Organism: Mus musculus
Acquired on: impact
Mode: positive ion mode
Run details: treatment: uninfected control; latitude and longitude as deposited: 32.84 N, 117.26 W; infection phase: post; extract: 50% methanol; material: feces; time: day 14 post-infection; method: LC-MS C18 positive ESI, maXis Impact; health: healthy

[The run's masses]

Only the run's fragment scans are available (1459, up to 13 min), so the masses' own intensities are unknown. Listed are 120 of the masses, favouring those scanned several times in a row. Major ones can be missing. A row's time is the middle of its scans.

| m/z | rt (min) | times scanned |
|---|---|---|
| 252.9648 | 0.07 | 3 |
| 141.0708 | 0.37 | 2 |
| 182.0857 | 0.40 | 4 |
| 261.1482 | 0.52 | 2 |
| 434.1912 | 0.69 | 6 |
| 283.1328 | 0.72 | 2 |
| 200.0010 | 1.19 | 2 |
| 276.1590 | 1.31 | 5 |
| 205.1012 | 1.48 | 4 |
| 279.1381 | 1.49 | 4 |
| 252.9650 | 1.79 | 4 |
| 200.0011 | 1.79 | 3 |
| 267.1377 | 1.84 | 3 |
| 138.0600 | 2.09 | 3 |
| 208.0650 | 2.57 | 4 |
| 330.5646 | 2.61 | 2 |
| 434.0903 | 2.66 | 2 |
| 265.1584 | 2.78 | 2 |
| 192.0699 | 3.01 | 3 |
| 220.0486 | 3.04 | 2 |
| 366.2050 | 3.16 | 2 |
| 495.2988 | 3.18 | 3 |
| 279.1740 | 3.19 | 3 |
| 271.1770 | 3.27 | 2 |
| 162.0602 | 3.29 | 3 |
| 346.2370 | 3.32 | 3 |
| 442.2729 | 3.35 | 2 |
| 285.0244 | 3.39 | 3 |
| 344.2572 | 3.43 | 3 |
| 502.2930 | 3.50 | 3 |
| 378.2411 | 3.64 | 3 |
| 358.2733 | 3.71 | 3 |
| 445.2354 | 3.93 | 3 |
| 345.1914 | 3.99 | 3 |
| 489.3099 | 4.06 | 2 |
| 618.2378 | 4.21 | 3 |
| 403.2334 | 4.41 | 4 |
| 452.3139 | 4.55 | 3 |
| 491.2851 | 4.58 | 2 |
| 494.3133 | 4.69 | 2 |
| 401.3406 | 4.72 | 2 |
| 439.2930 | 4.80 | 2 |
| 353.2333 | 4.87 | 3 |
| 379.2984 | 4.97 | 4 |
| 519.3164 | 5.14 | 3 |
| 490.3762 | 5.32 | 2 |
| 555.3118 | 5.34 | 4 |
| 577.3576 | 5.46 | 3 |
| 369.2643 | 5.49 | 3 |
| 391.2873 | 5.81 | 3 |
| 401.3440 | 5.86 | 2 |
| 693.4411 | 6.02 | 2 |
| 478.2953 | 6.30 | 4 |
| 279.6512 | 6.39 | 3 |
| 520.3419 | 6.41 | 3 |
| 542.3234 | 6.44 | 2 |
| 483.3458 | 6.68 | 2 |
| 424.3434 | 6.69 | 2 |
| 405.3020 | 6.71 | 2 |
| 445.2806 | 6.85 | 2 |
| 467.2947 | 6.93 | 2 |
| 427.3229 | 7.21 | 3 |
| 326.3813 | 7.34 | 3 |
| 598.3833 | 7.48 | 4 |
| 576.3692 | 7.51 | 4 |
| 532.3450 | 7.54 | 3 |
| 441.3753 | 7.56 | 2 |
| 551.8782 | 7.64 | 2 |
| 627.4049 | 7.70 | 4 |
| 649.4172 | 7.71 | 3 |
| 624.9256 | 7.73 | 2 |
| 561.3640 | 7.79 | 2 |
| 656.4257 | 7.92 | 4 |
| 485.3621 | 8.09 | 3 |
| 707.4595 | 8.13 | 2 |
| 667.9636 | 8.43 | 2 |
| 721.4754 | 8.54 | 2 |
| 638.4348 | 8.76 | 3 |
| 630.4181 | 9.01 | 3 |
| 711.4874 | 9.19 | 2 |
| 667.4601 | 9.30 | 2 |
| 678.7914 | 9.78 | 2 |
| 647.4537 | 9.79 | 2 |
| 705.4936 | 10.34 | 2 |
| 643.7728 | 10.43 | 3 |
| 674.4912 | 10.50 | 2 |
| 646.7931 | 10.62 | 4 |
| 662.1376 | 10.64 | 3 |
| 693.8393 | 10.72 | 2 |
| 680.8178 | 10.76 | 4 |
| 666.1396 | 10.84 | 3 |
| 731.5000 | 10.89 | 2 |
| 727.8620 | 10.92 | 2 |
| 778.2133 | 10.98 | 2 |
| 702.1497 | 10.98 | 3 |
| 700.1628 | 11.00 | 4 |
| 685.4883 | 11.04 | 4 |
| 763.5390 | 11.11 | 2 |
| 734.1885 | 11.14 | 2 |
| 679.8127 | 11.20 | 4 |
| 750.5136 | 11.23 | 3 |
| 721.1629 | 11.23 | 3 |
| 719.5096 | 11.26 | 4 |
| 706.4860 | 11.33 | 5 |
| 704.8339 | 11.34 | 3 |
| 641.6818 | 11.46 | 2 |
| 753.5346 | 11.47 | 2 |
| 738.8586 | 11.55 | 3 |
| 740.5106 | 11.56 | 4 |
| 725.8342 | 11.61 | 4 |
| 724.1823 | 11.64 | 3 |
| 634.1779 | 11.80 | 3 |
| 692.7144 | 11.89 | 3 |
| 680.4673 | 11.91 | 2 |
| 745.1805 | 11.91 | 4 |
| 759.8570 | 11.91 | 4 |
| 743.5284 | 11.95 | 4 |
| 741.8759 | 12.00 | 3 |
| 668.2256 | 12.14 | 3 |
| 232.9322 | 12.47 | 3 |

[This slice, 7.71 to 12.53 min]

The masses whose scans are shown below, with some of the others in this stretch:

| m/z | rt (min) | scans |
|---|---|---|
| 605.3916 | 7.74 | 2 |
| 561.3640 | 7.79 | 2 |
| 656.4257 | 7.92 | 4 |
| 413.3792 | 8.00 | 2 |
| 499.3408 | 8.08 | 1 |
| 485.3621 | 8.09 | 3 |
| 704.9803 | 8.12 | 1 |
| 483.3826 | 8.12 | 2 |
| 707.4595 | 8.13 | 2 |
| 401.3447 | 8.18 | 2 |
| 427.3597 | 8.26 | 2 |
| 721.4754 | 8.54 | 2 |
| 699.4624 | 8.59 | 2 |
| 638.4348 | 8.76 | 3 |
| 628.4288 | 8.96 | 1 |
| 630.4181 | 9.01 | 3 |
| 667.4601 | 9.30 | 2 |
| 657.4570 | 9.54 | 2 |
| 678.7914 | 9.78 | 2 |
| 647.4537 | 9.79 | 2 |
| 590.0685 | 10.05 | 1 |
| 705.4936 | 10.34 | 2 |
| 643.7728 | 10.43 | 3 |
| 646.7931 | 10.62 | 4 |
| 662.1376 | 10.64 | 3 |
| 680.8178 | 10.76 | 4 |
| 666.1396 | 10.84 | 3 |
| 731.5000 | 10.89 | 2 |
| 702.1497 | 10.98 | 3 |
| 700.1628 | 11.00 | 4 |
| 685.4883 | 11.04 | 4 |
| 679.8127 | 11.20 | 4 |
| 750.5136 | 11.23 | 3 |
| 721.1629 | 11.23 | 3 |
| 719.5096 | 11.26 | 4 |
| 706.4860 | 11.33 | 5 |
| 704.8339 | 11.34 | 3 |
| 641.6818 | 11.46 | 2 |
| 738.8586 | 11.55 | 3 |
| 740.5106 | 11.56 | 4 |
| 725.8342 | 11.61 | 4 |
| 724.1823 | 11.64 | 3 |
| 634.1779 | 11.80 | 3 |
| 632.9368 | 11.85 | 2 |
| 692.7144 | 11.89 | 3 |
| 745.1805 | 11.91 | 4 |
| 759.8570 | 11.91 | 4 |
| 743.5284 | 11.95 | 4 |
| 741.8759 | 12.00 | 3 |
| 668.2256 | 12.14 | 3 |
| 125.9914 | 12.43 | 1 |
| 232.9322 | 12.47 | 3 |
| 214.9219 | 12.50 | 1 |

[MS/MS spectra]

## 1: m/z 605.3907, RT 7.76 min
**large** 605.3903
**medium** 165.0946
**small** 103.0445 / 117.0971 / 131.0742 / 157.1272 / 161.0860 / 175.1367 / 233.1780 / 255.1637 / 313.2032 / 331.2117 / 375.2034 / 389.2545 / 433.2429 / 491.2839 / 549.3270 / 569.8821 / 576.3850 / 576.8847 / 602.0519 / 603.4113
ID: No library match. No confident formula. Losses from the precursor: C4H8 to 549.3270.

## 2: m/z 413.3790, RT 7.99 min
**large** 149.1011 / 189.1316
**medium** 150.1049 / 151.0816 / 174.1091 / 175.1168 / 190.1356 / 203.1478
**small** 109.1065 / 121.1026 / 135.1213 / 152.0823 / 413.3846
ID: Best ion formula, uncertain: C29H49O+. This scan alone may not settle the call. Some main peaks are unassigned, so the spectrum may be mixed.

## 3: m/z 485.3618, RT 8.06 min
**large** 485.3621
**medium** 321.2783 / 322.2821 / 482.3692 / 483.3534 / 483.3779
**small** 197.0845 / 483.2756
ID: Composition C29H50NaO4+; not identified further. This ion alone may not settle the call.

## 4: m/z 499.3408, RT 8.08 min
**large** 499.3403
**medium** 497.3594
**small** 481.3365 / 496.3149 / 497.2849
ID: Best ion formula, uncertain: C29H48NaO5+.

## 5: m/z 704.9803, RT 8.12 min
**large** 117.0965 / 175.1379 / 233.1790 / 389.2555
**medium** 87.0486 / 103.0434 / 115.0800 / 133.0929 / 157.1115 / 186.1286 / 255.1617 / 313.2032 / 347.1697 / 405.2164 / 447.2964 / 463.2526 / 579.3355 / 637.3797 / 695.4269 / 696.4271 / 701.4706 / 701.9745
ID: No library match. Formula candidates: C18H21BrF2KN4O16+, score 1.00. The first would be C18H21BrF2N4O16 as [M+K]+.

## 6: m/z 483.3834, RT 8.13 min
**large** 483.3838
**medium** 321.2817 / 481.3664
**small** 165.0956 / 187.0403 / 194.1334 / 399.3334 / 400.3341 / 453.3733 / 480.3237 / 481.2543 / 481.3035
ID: Best ion formula, uncertain: C30H52NaO3+. This scan alone may not settle the call.

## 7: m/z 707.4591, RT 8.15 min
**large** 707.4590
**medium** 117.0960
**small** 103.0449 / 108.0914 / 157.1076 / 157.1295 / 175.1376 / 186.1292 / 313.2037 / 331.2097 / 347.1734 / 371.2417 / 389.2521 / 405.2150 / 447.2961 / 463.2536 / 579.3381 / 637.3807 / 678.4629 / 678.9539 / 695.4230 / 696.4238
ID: Best ion formula, uncertain: C34H68NaO13+. This scan alone may not settle the call.

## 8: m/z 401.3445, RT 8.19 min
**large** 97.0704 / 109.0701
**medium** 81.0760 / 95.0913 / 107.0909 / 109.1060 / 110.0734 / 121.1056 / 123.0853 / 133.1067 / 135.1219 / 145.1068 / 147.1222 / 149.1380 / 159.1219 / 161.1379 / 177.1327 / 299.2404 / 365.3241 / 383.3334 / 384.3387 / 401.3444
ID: Likely formula C27H44O2 ([M+H]+, ion C27H45O2+). Some main peaks are unassigned, so the spectrum may be mixed.

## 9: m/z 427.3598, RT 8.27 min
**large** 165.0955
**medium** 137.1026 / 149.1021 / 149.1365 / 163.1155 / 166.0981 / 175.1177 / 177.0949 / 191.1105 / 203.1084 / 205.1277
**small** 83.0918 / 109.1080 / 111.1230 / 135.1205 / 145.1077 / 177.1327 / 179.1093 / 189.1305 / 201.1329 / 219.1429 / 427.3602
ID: Best ion formula, uncertain: C29H47O2+. This scan alone may not settle the call. Some main peaks are unassigned, so the spectrum may be mixed.

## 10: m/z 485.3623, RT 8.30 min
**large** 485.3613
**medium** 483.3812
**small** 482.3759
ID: Composition C29H50NaO4+; not identified further. This ion alone may not settle the call.

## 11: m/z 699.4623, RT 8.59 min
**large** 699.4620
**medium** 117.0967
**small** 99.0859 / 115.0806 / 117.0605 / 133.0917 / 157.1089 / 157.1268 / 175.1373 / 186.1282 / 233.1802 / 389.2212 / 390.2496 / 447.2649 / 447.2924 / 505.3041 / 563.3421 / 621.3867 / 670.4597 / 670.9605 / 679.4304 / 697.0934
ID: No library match. No confident formula.

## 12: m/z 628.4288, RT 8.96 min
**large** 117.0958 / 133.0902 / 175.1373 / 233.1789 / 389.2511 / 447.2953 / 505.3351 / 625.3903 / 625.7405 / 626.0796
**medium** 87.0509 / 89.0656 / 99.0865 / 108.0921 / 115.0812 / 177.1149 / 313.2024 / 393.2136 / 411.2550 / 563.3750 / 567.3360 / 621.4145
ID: Reads as siloxane background ion. This scan alone may not settle the call.

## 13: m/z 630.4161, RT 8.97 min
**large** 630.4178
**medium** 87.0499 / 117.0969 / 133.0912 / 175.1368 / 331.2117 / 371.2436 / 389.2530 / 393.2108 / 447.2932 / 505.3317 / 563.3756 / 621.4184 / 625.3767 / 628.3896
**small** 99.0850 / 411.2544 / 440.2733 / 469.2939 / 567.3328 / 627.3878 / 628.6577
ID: Reads as siloxane background ion. This scan alone may not settle the call.

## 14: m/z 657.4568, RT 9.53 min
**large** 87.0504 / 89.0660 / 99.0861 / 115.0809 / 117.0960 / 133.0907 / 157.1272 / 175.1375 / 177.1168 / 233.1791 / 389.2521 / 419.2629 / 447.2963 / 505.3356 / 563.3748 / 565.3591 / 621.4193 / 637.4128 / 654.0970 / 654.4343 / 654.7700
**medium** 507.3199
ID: Best ion formula, uncertain: C34H66NaO10+. The call may need more than this one scan. Some main peaks are unassigned, so the spectrum may be mixed.

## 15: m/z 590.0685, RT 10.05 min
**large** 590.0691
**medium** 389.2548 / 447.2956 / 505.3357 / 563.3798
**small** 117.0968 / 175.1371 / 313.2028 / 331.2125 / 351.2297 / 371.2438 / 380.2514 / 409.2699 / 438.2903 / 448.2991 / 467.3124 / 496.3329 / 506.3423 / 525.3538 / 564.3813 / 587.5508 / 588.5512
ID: Reads as inorganic or metal-containing ion. This scan alone may not settle the call.

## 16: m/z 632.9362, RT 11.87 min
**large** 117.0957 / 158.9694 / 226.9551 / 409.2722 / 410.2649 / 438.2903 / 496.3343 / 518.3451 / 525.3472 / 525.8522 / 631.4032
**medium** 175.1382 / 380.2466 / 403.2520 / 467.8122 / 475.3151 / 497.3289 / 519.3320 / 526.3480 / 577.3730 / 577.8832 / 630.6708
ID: Reads as inorganic or metal-containing ion. This scan alone may not settle the call.

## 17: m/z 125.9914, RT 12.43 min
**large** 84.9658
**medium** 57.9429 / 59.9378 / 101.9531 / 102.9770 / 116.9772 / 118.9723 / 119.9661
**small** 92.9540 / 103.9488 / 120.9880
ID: Reads as inorganic or metal-containing ion.

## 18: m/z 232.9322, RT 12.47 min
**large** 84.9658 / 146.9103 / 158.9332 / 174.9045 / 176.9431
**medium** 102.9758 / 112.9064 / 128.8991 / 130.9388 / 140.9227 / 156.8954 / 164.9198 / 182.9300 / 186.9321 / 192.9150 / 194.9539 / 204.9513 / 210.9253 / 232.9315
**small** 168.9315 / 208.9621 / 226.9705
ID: Reads as inorganic or metal-containing ion.

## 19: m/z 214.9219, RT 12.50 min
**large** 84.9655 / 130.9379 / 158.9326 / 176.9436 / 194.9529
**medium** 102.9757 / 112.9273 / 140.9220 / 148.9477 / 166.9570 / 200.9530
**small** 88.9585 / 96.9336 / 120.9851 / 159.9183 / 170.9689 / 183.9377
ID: Reads as inorganic or metal-containing ion.

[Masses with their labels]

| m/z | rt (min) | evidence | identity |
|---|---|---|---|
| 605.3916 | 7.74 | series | probably an ethoxylated polymer, in a series with steps of C2H4O |
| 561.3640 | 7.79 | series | probably an ethoxylated polymer, in a series with steps of C2H4O |
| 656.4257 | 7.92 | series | probably an ethoxylated polymer, in a series with steps of C2H4O |
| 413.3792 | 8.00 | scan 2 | tentatively C29H49O+ (the spectrum may be mixed) |
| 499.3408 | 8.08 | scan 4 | tentatively C29H48NaO5+ |
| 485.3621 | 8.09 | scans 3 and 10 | probably C29H50NaO4+ |
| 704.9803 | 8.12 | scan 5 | not assigned |
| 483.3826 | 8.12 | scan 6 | tentatively C30H52NaO3+ |
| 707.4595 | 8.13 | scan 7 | tentatively C34H68NaO13+, in a PEG-type series, so probably a contaminant |
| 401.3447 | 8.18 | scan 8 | probably C27H44O2 [M+H]+ (the spectrum may be mixed) |
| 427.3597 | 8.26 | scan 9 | tentatively C29H47O2+ (the spectrum may be mixed) |
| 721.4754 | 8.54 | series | probably an ethoxylated polymer, in a series with steps of C2H4O |
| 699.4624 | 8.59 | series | probably an ethoxylated polymer, in a series with steps of C2H4O |
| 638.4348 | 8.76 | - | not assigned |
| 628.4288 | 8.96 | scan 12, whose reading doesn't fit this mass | not assigned |
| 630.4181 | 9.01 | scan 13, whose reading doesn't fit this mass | not assigned |
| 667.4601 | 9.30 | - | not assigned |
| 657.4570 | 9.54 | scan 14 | tentatively C34H66NaO10+ (the spectrum may be mixed), in a PEG-type series, so probably a contaminant |
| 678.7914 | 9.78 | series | probably an ethoxylated polymer, in a series with steps of C2H4O |
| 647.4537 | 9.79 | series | probably an ethoxylated polymer, in a series with steps of C2H4O |
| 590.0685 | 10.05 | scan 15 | probably an inorganic or metal-containing ion |
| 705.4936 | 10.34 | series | probably an ethoxylated polymer, in a series with steps of C2H4O |
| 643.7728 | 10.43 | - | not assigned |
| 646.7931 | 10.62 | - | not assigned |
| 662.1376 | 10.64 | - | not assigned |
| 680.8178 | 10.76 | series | probably an ethoxylated polymer, in a series with steps of C2H4O |
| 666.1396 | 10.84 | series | probably an ethoxylated polymer, in a series with steps of C2H4O |
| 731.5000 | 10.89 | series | probably an ethoxylated polymer, in a series with steps of C2H4O |
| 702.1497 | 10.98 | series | probably an ethoxylated polymer, in a series with steps of C2H4O |
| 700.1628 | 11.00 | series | probably an ethoxylated polymer, in a series with steps of C2H4O |
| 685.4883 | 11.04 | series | probably an ethoxylated polymer, in a series with steps of C2H4O |
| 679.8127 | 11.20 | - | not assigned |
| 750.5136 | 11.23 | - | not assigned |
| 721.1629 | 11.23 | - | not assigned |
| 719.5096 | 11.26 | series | probably an ethoxylated polymer, in a series with steps of C2H4O |
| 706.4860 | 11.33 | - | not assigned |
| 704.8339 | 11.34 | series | probably an ethoxylated polymer, in a series with steps of C2H4O |
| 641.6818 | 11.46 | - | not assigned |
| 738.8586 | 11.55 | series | probably an ethoxylated polymer, in a series with steps of C2H4O |
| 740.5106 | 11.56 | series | probably an ethoxylated polymer, in a series with steps of C2H4O |
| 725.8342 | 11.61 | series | probably an ethoxylated polymer, in a series with steps of C2H4O |
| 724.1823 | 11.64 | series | probably an ethoxylated polymer, in a series with steps of C2H4O |
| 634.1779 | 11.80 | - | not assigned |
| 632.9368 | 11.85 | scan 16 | probably an inorganic or metal-containing ion |
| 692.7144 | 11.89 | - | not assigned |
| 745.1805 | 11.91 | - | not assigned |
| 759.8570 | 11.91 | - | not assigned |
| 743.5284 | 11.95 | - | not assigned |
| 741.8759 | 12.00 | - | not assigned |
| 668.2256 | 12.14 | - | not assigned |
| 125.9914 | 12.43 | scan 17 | probably an inorganic or metal-containing ion |
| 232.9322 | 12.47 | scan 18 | probably an inorganic or metal-containing ion |
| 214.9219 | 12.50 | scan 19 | probably an inorganic or metal-containing ion |